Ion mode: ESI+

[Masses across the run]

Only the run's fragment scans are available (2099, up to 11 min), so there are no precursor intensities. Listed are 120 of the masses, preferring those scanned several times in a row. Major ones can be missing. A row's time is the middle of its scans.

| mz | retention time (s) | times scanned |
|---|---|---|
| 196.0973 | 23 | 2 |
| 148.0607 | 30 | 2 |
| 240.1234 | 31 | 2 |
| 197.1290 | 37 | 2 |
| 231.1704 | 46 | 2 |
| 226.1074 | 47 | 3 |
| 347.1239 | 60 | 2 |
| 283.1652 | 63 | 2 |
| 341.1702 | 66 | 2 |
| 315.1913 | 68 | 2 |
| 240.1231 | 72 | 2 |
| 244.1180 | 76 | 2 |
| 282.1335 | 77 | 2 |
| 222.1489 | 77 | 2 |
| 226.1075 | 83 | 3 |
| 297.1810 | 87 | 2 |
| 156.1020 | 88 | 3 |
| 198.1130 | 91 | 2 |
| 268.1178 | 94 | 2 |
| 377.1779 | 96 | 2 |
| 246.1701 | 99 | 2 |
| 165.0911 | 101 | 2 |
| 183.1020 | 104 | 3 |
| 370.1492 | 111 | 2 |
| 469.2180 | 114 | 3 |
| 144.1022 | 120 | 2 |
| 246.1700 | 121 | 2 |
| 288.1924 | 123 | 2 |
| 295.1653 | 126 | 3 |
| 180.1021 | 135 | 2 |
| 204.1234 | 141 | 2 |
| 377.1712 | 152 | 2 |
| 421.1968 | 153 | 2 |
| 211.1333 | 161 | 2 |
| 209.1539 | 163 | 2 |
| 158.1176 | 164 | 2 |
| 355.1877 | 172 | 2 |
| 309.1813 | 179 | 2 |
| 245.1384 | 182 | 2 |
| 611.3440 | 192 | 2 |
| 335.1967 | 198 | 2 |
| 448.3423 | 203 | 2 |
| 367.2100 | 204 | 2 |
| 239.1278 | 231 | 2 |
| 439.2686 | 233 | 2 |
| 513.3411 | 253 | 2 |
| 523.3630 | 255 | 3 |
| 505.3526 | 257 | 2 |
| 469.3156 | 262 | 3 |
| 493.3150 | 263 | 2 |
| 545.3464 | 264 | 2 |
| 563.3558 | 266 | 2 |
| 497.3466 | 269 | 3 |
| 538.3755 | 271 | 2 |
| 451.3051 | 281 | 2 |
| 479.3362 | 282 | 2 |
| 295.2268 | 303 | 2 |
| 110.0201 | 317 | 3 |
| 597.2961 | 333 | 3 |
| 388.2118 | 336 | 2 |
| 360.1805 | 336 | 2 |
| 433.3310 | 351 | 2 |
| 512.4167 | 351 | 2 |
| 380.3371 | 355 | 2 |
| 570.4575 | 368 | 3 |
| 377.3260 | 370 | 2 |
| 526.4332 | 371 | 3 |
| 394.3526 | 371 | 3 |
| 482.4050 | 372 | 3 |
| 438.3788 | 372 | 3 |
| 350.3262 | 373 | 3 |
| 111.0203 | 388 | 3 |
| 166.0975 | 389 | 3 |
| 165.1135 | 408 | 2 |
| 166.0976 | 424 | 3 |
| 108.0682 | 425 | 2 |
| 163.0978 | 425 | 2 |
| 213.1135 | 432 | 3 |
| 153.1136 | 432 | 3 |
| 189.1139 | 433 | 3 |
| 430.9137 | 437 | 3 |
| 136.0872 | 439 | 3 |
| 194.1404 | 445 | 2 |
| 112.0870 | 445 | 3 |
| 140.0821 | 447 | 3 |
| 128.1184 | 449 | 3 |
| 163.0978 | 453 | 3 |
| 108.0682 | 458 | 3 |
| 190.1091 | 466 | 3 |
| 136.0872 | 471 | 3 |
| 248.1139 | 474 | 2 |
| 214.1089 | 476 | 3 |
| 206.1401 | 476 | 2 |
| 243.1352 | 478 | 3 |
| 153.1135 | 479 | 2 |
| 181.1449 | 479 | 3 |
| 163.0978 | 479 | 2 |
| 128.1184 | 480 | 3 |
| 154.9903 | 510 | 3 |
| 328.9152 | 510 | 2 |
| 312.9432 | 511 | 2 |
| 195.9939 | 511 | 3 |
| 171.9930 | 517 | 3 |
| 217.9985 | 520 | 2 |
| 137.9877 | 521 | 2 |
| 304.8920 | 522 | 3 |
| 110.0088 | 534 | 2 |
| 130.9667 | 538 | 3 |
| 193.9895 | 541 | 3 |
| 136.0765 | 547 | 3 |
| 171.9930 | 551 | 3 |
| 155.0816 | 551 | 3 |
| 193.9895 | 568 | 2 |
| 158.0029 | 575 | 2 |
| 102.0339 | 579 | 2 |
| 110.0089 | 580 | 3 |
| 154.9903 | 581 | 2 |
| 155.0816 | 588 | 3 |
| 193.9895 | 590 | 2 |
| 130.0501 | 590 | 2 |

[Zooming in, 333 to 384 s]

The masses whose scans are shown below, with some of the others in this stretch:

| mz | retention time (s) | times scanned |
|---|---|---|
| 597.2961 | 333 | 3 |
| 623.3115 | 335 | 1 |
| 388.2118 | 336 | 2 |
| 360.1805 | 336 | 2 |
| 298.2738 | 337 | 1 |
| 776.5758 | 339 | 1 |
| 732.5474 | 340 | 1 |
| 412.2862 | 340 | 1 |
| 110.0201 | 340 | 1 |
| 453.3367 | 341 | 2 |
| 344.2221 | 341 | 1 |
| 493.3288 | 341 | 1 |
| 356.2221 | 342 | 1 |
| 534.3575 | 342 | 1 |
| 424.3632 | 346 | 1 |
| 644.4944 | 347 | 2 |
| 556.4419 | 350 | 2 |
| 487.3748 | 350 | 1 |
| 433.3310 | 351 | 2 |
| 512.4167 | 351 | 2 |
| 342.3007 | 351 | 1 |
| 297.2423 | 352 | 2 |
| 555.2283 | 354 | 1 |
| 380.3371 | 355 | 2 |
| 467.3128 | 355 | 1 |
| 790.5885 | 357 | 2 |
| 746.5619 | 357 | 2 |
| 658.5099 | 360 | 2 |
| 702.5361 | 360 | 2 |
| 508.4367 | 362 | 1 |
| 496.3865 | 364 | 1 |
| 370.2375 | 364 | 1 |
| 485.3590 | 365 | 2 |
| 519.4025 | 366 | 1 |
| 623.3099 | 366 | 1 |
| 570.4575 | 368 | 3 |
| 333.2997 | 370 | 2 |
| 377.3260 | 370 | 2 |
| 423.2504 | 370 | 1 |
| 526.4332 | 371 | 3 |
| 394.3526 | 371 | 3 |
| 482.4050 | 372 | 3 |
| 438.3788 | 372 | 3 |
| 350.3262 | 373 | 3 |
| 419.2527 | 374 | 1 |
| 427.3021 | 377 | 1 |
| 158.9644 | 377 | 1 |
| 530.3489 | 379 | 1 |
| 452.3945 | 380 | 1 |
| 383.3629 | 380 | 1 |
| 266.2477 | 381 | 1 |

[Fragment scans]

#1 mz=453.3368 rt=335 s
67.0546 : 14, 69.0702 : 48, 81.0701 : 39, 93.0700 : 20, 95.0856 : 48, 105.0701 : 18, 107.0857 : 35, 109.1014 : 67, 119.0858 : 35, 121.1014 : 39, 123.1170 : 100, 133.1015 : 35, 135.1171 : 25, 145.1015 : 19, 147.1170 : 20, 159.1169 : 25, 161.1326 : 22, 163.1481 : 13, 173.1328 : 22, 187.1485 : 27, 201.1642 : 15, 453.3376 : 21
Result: Ion formula C30H45O3+; adduct and structure open. (p = 1.00). Likely class: Prenol lipids.
Assigned peaks:
453.3376 = C30H45O3+ precursor
201.1642 = C15H21+
187.1485 = C14H19+
173.1328 = C13H17+
163.1481 = C12H19+
161.1326 = C12H17+
159.1169 = C12H15+
147.1170 = C11H15+
145.1015 = C11H13+
135.1171 = C10H15+
133.1015 = C10H13+
123.1170 = C9H15+
121.1014 = C9H13+
119.0858 = C9H11+
109.1014 = C8H13+
107.0857 = C8H11+
105.0701 = C8H9+
95.0856 = C7H11+
93.0700 = C7H9+
81.0701 = C6H9+
69.0702 = C5H9+
67.0546 = C5H7+

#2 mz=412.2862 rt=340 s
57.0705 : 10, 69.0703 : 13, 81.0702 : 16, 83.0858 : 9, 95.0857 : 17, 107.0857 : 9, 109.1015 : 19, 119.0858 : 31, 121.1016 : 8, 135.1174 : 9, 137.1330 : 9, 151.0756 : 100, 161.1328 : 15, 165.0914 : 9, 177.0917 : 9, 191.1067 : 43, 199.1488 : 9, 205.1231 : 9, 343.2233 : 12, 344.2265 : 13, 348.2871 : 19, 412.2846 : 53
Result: Small ions: 161.1328 C12H17+, 137.1330 C10H17+, 135.1174 C10H15+, 121.1016 C9H13+, 119.0858 C9H11+, 109.1015 C8H13+, 107.0857 C8H11+, 95.0857 C7H11+, 83.0858 C6H11+, 81.0702 C6H9+, 69.0703 C5H9+, 57.0705 C4H9+. Candidate ion formulas, none certain: C26H38NO3+, score 0.19. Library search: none.

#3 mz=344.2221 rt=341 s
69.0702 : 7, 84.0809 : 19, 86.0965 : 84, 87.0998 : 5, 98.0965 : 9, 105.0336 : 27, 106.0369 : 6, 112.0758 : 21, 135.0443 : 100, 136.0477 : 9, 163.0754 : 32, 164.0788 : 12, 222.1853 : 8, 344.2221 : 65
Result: Ion formula C21H30NO3+; adduct and structure open. (p = 1.00). Likely class: Benzodioxoles. May be an in-source fragment.
Assigned peaks:
344.2221 = C21H30NO3+ precursor
222.1853 = C14H24NO+
163.0754 = C10H11O2+
135.0443 = C8H7O2+
112.0758 = C6H10NO+
105.0336 = C7H5O+
98.0965 = C6H12N+
86.0965 = C5H12N+
84.0809 = C5H10N+
69.0702 = C5H9+

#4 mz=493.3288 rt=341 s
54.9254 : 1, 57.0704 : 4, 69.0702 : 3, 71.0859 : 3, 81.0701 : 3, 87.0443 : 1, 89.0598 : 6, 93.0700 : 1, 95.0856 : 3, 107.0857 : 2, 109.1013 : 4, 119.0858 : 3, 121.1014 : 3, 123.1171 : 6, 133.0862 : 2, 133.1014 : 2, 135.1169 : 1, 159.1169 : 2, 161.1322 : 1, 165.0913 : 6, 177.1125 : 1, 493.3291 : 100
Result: C30H46NaO4+; most likely C30H46O4 as [M+Na]+. No structure assigned. (p = 1.00).
Chance of each structure for C30H46O4 [M+Na]+:
27% enoxolone, CC1(C(=O)O)CCC2(C)CCC3(C)C(=CC(=O)C4C5(C)CCC(O)C(C)(C)C5CCC43C)C2C1
15% 7-Oxo-ganoderic acid Z, CC(=CCCC(C)C1CCC2(C)C3=C(CCC12C)C1(C)CCC(O)C(C)(C)C1CC3=O)C(=O)O
6% C=C(C)C1CCC2(C(=O)O)CCC3(C)C(CCC4C5(C)CCC(=O)C(C)(C)C5C(O)CC43C)C12
52% none of these
Assigned peaks:
493.3291 = C30H46NaO4+ precursor
165.0913 = C10H13O2+
161.1322 = C12H17+
159.1169 = C12H15+
135.1169 = C10H15+
133.1014 = C10H13+
123.1171 = C9H15+
121.1014 = C9H13+
119.0858 = C9H11+
109.1013 = C8H13+
107.0857 = C8H11+
95.0856 = C7H11+
93.0700 = C7H9+
87.0443 = C4H7O2+
81.0701 = C6H9+
71.0859 = C5H11+
69.0702 = C5H9+
57.0704 = C4H9+

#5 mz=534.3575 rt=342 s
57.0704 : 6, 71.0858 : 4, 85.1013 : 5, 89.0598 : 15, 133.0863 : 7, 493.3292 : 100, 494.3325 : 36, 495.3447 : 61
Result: Ion formula probably C32H49NNaO4+. Another ion of the same compound would help confirm this. (p = 0.61).
Assigned peaks:
495.3447 = C30H48NaO4+ (loss of C2HN)
493.3292 = C30H46NaO4+ (loss of C2H3N)
85.1013 = C6H13+
71.0858 = C5H11+
57.0704 = C4H9+

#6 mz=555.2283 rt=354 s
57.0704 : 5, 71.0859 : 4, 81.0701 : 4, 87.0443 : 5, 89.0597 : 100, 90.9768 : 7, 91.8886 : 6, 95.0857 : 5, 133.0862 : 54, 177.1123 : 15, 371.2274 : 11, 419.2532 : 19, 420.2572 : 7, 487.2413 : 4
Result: Small ions: 133.0862 C6H13O3+, 95.0857 C7H11+, 89.0597 C4H9O2+, 57.0704 C4H9+. Formula: undetermined. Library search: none.

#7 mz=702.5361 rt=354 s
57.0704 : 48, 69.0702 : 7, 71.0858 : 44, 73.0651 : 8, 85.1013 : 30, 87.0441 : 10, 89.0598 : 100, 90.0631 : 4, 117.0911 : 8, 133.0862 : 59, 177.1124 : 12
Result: C35H76NO12+; most likely C35H72O12 as [M+NH4]+. No structure assigned. (p = 0.96). Likely class: Organooxygen compounds.
Assigned peaks:
177.1124 = C8H17O4+
133.0862 = C6H13O3+
117.0911 = C6H13O2+
89.0598 = C4H9O2+
87.0441 = C4H7O2+
85.1013 = C6H13+
73.0651 = C4H9O+
71.0858 = C5H11+
69.0702 = C5H9+
57.0704 = C4H9+

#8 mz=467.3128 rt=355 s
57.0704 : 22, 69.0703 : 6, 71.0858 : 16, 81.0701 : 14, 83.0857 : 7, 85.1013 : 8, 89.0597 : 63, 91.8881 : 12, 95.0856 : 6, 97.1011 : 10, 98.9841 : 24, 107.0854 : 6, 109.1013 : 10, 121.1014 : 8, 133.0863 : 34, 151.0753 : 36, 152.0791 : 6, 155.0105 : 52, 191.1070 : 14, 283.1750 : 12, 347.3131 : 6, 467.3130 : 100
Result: Candidate ion formulas, none certain: C23H48O7P+, score 0.68. If right, neutral C23H47O7P, [M+H]+. Under C23H48O7P+: fragments: 191.1070 C12H15O2+, 155.0105 C3H8O5P+, 151.0753 C9H11O2+, 133.0863 C6H13O3+, 121.1014 C9H13+, 109.1013 C8H13+, 107.0854 C8H11+, 98.9841 H4O4P+, 97.1011 C7H13+, 95.0856 C7H11+, 89.0597 C4H9O2+, 85.1013 C6H13+, 83.0857 C6H11+, 81.0701 C6H9+, 71.0858 C5H11+, 69.0703 C5H9+, 57.0704 C4H9+. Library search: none.

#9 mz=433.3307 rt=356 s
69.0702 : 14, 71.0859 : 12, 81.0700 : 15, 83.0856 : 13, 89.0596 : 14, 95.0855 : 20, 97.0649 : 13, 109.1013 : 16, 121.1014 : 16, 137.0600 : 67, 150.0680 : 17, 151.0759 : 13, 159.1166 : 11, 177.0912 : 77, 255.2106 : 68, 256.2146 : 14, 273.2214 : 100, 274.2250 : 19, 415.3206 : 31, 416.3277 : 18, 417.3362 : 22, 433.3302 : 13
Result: Ion formula C27H45O4+; adduct and structure open. (p = 1.00).
Assigned peaks:
433.3302 = C27H45O4+ precursor
416.3277 = C27H44O3+•
415.3206 = C27H43O3+ (loss of H2O)
273.2214 = C19H29O+
255.2106 = C19H27+
177.0912 = C11H13O2+
159.1166 = C12H15+
151.0759 = C9H11O2+
150.0680 = C9H10O2+•
137.0600 = C8H9O2+
121.1014 = C9H13+
109.1013 = C8H13+
97.0649 = C6H9O+
95.0855 = C7H11+
83.0856 = C6H11+
81.0700 = C6H9+
71.0859 = C5H11+
69.0702 = C5H9+

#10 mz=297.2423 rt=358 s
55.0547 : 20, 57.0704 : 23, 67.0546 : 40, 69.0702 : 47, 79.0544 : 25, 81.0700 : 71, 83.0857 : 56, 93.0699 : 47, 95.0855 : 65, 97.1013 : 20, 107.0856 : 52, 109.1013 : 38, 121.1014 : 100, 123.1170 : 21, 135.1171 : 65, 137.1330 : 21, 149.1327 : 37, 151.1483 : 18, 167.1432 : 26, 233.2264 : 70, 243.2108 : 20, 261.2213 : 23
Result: Ion formula C18H33O3+; adduct and structure open. (p = 1.00).
Assigned peaks:
261.2213 = C18H29O+ (loss of 2 H2O)
243.2108 = C18H27+ (loss of 3 H2O)
233.2264 = C17H29+ (loss of CH2O2 + H2O)
167.1432 = C11H19O+
151.1483 = C11H19+
149.1327 = C11H17+
137.1330 = C10H17+
135.1171 = C10H15+
123.1170 = C9H15+
121.1014 = C9H13+
109.1013 = C8H13+
107.0856 = C8H11+
97.1013 = C7H13+
95.0855 = C7H11+
93.0699 = C7H9+
83.0857 = C6H11+
81.0700 = C6H9+
79.0544 = C6H7+
69.0702 = C5H9+
67.0546 = C5H7+
57.0704 = C4H9+
55.0547 = C4H7+

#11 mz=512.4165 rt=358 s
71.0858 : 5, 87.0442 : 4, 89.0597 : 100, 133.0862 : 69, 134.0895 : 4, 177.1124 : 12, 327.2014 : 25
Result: C26H58NO8+; most likely C26H54O8 as [M+NH4]+. No structure assigned. (p = 0.95). Likely class: Organooxygen compounds.
Assigned peaks:
327.2014 = C14H31O8+
177.1124 = C8H17O4+
133.0862 = C6H13O3+
89.0597 = C4H9O2+
87.0442 = C4H7O2+
71.0858 = C5H11+

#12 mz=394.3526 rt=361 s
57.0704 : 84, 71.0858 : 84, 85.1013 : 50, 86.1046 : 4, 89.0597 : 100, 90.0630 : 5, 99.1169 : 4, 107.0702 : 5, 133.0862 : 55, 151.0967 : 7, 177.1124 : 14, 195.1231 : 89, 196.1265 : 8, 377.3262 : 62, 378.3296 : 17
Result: C21H48NO5+; most likely C21H44O5 as [M+NH4]+. No structure assigned. (p = 0.99). Likely class: Organooxygen compounds.
Assigned peaks:
377.3262 = C21H45O5+ (loss of NH3)
195.1231 = C8H19O5+
151.0967 = C6H15O4+
107.0702 = C4H11O3+
99.1169 = C7H15+
85.1013 = C6H13+
71.0858 = C5H11+
57.0704 = C4H9+

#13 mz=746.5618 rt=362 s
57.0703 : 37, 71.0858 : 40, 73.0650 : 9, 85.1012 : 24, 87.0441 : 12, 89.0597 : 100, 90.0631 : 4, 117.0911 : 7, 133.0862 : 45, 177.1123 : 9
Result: C37H80NO13+; most likely C37H76O13 as [M+NH4]+. No structure assigned. (p = 0.98). Likely class: Organooxygen compounds.
Assigned peaks:
177.1123 = C8H17O4+
133.0862 = C6H13O3+
117.0911 = C6H13O2+
89.0597 = C4H9O2+
87.0441 = C4H7O2+
85.1012 = C6H13+
73.0650 = C4H9O+
71.0858 = C5H11+
57.0703 = C4H9+

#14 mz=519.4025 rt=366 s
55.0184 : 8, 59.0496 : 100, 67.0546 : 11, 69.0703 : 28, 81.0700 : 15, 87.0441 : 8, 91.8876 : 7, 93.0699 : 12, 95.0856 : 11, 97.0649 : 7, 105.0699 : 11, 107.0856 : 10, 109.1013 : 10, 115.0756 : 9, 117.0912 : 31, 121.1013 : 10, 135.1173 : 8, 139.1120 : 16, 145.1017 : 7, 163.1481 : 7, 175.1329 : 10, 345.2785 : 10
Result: Candidate ion formulas, none certain: C32H55O5+, score 0.83. If right, neutral C32H54O5, [M+H]+. Under C32H55O5+: assigned product ions: 345.2785 C23H37O2+, 175.1329 C9H19O3+, 163.1481 C12H19+, 145.1017 C11H13+, 139.1120 C9H15O+, 135.1173 C10H15+, 121.1013 C9H13+, 117.0912 C6H13O2+, 115.0756 C6H11O2+, 109.1013 C8H13+, 107.0856 C8H11+, 105.0699 C8H9+, 97.0649 C6H9O+, 95.0856 C7H11+, 93.0699 C7H9+, 87.0441 C4H7O2+, 81.0700 C6H9+, 69.0703 C5H9+, 67.0546 C5H7+, 59.0496 C3H7O+, 55.0184 C3H3O+. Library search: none.

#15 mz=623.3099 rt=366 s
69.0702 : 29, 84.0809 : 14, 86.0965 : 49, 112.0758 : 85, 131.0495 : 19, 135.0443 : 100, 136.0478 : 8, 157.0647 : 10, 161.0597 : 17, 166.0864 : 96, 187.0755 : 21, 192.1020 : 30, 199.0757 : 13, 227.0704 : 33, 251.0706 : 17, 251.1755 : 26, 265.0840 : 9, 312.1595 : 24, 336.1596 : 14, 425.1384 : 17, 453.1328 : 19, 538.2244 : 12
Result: Ion formula probably C38H43N2O6+. (p = 0.58).
Chance of each structure for C38H42N2O6 [M+H]+:
10% O=C(C1C(C=CC=Cc2ccc3c(c2)OCO3)C(C=CC=Cc2ccc3c(c2)OCO3)C1C(=O)N1CCCCC1)N1CCCCC1
90% none of these
Assigned peaks:
538.2244 = C33H32NO6+ (loss of C5H11N)
453.1328 = C28H21O6+
425.1384 = C27H21O5+
336.1596 = C21H22NO3+
312.1595 = C19H22NO3+
251.1755 = C14H23N2O2+
251.0706 = C16H11O3+
227.0704 = C14H11O3+
199.0757 = C13H11O2+
192.1020 = C11H14NO2+
187.0755 = C12H11O2+
166.0864 = C9H12NO2+
161.0597 = C10H9O2+
157.0647 = C11H9O+
135.0443 = C8H7O2+
131.0495 = C9H7O+
112.0758 = C6H10NO+
86.0965 = C5H12N+
84.0809 = C5H10N+
69.0702 = C5H9+

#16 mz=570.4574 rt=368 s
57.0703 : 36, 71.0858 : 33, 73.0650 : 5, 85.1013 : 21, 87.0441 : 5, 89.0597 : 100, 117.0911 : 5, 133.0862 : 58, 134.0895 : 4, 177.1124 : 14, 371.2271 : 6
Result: [M+NH4]+ of C29H60O9; a weak lead is CCCCCCCCCCCCCOCCOCCOCCOCCOCCOCCOCCOCCO or something close to it. (p = 0.52). Likely class: Organooxygen compounds.
Chance of each structure for C29H60O9 [M+NH4]+:
41% CCCCCCCCCCCCCOCCOCCOCCOCCOCCOCCOCCOCCO
10% CC(C)CCCCCCCCCCOCCOCCOCCOCCOCCOCCOCCOCCO
49% none of these
Assigned peaks:
371.2271 = C16H35O9+
177.1124 = C8H17O4+
133.0862 = C6H13O3+
117.0911 = C6H13O2+
89.0597 = C4H9O2+
87.0441 = C4H7O2+
85.1013 = C6H13+
73.0650 = C4H9O+
71.0858 = C5H11+
57.0703 = C4H9+

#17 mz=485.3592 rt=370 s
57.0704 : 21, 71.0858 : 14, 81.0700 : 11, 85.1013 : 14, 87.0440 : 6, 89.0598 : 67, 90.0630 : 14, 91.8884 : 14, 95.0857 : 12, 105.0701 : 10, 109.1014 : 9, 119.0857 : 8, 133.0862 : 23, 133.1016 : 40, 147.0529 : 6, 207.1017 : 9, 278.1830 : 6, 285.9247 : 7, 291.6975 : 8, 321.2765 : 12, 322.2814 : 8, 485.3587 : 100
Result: Candidate ion formulas, none certain: C26H49N2O6+, score 0.53. Under C26H49N2O6+: fragment formulas: 321.2765 C16H37N2O4+, 207.1017 C12H15O3+, 133.1016 C10H13+, 119.0857 C9H11+, 109.1014 C8H13+, 105.0701 C8H9+, 95.0857 C7H11+, 87.0440 C4H7O2+, 85.1013 C6H13+, 81.0700 C6H9+, 71.0858 C5H11+, 57.0704 C4H9+. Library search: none.

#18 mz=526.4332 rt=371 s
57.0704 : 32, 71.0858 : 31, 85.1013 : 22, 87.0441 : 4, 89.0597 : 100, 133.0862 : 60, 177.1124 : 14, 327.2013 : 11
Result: [M+NH4]+ of C27H56O8; a weak lead is CCCCCCCCCCCCCOCCOCCOCCOCCOCCOCCOCCO or something close to it. (p = 0.69).
Assigned peaks:
327.2013 = C14H31O8+
87.0441 = C4H7O2+
85.1013 = C6H13+
71.0858 = C5H11+
57.0704 = C4H9+

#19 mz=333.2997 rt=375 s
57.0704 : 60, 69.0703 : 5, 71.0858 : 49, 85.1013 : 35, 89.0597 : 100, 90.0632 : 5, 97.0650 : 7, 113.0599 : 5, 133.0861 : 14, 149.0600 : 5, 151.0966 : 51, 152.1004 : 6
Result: [M+H]+ of C19H40O4; a weak lead is 2-[2-(2-tridecoxyethoxy)ethoxy]ethanol, CCCCCCCCCCCCCOCCOCCOCCO or something close to it. (p = 0.64). Likely class: Organooxygen compounds.
Assigned peaks:
151.0966 = C6H15O4+
113.0599 = C6H9O2+
97.0650 = C6H9O+
85.1013 = C6H13+
71.0858 = C5H11+
69.0703 = C5H9+
57.0704 = C4H9+

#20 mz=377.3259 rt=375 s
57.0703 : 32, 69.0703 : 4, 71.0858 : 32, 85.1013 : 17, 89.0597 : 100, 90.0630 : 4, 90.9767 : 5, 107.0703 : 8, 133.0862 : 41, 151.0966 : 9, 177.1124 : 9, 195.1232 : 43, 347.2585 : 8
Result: This mass peaks at the same time as that of scan 12, and the two masses fit one molecule, C21H44O5, as [M+NH4]+ there and [M+H]+ here. [M+H]+ of C21H44O5; a weak lead is 2-[2-[2-(2-tridecoxyethoxy)ethoxy]ethoxy]ethanol, CCCCCCCCCCCCCOCCOCCOCCOCCO or something close to it. (p = 0.57). Likely class: Organooxygen compounds.
Assigned peaks:
195.1232 = C8H19O5+
151.0966 = C6H15O4+
107.0703 = C4H11O3+
85.1013 = C6H13+
71.0858 = C5H11+
69.0703 = C5H9+
57.0703 = C4H9+

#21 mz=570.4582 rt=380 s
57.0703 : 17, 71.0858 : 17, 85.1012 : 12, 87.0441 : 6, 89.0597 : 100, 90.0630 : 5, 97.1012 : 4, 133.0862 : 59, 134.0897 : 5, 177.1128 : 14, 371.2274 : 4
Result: C29H64NO9+; most likely C29H60O9 as [M+NH4]+. No structure assigned. (p = 0.93). Likely class: Organooxygen compounds.
Chance of each structure for C29H60O9 [M+NH4]+:
26% CCCCCCCCCCCC(C)OCCOCCOCCOCCOCCOCCOCCOCCO
14% CCCCCCCCCCCCCOCCOCCOCCOCCOCCOCCOCCOCCO
4% CCCCCCCCCCC(CC)OCCOCCOCCOCCOCCOCCOCCOCCO (in silico)
3% CCCCCCC(CCCCCC)OCCOCCOCCOCCOCCOCCOCCOCCO (in silico)
53% none of these
Assigned peaks:
371.2274 = C16H35O9+
177.1128 = C8H17O4+
133.0862 = C6H13O3+
97.1012 = C7H13+
89.0597 = C4H9O2+
87.0441 = C4H7O2+
85.1012 = C6H13+
71.0858 = C5H11+
57.0703 = C4H9+

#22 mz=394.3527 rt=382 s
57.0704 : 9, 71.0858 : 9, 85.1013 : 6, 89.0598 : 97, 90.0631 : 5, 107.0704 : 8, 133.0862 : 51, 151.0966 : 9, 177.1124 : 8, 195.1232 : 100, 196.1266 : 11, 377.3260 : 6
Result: Elutes with scan 20, and together they fit one molecule, C21H44O5, as [M+H]+ there and [M+NH4]+ here. That would make the ion C21H48NO5+.
Chance of each structure for C21H44O5 [M+NH4]+:
13% 2-[2-[2-(2-tridecoxyethoxy)ethoxy]ethoxy]ethanol, CCCCCCCCCCCCCOCCOCCOCCOCCO
6% 2-[2-[2-(2-tridecan-7-yloxyethoxy)ethoxy]ethoxy]ethanol, CCCCCCC(CCCCCC)OCCOCCOCCOCCO
4% CCCCCCCCCCCC(C)OCCOCCOCCOCCO (in silico)
77% none of these
Assigned peaks:
377.3260 = C21H45O5+ (loss of NH3)
195.1232 = C8H19O5+
151.0966 = C6H15O4+
107.0704 = C4H11O3+
85.1013 = C6H13+
71.0858 = C5H11+
57.0704 = C4H9+

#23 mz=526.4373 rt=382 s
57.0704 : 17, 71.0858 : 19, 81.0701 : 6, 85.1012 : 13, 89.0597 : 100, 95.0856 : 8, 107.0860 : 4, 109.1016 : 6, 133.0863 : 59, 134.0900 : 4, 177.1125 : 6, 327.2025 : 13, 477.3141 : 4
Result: Small ions: 133.0863 C6H13O3+, 109.1016 C8H13+, 95.0856 C7H11+, 89.0597 C4H9O2+, 85.1012 C6H13+, 81.0701 C6H9+, 71.0858 C5H11+, 57.0704 C4H9+. Formula: undetermined. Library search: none.

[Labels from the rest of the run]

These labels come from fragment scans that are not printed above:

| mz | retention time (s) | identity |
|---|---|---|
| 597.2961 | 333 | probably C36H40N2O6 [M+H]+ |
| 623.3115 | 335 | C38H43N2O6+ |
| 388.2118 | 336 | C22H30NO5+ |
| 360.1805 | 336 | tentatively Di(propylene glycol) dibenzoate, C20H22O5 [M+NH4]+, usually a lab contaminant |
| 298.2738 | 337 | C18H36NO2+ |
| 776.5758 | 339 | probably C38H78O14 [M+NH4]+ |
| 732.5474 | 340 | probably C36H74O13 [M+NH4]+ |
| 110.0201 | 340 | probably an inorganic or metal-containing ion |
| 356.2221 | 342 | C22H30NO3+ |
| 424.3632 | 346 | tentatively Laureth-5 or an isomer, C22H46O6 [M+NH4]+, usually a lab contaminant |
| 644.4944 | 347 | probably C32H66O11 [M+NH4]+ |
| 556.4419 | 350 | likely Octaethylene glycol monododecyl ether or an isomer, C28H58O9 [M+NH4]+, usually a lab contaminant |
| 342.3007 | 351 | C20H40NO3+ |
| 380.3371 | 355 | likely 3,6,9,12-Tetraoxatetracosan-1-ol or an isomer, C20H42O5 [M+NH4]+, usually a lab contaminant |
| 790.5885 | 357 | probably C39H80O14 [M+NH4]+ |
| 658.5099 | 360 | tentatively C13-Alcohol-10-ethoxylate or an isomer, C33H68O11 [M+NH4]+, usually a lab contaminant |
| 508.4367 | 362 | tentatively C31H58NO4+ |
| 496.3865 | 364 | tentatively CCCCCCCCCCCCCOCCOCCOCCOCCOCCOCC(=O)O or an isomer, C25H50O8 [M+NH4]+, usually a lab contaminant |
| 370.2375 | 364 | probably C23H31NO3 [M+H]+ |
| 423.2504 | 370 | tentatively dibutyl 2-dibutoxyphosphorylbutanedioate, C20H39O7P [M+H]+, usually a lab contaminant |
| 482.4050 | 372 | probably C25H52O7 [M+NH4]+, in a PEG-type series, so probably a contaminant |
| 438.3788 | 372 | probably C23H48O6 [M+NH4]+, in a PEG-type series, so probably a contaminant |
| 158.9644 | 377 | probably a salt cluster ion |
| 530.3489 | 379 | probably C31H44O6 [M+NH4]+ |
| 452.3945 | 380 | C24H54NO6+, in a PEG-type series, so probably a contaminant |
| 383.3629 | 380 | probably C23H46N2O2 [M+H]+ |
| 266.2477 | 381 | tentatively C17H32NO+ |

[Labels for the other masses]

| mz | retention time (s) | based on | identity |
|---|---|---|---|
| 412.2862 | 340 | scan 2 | unlabelled |
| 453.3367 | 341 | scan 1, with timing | probably [M+H-H2O]+ of the molecule that gives 493.3288 (C30H46O4) |
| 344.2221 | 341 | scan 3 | C21H30NO3+ |
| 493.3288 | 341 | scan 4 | probably C30H46O4 [M+Na]+ |
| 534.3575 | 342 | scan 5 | tentatively C32H49NNaO4+ |
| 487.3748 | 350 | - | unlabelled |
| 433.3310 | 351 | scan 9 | C27H45O4+ |
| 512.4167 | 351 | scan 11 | probably C26H54O8 [M+NH4]+, in a PEG-type series, so probably a contaminant |
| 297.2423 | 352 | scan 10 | C18H33O3+ |
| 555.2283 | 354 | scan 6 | unlabelled |
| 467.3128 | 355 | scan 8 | unlabelled |
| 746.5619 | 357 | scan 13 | probably C37H76O13 [M+NH4]+ |
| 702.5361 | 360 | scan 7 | probably C35H72O12 [M+NH4]+ |
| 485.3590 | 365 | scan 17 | unlabelled |
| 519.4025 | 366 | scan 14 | unlabelled |
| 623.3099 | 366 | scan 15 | tentatively C38H43N2O6+ |
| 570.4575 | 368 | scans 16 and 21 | tentatively CCCCCCCCCCCCCOCCOCCOCCOCCOCCOCCOCCOCCO or an isomer, C29H60O9 [M+NH4]+, usually a lab contaminant |
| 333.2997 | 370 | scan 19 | tentatively 2-[2-(2-tridecoxyethoxy)ethoxy]ethanol or an isomer, C19H40O4 [M+H]+, usually a lab contaminant |
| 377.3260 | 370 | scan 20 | tentatively 2-[2-[2-(2-tridecoxyethoxy)ethoxy]ethoxy]ethanol or an isomer, C21H44O5 [M+H]+, usually a lab contaminant |
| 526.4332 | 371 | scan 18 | tentatively CCCCCCCCCCCCCOCCOCCOCCOCCOCCOCCOCCO or an isomer, C27H56O8 [M+NH4]+, usually a lab contaminant |
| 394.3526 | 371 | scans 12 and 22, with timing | probably [M+NH4]+ of the molecule that gives 377.3260 (C21H44O5), usually a lab contaminant |
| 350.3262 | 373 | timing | probably [M+NH4]+ of the molecule that gives 333.2997 (tentatively 2-[2-(2-tridecoxyethoxy)ethoxy]ethanol or an isomer), usually a lab contaminant |
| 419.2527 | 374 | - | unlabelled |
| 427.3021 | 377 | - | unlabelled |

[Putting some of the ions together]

- At 341 s, 2 masses probably come from one molecule, C30H46O4: 493.3288 [M+Na]+ and 453.3367 [M+H-H2O]+.
- At 370 s, 2 masses probably come from one molecule, tentatively 2-[2-(2-tridecoxyethoxy)ethoxy]ethanol or an isomer (C19H40O4), usually a lab contaminant: 333.2997 [M+H]+ and 350.3262 [M+NH4]+.
- At 370 s, 2 masses probably come from one molecule, tentatively 2-[2-[2-(2-tridecoxyethoxy)ethoxy]ethoxy]ethanol or an isomer (C21H44O5), usually a lab contaminant: 377.3260 [M+H]+ and 394.3526 [M+NH4]+.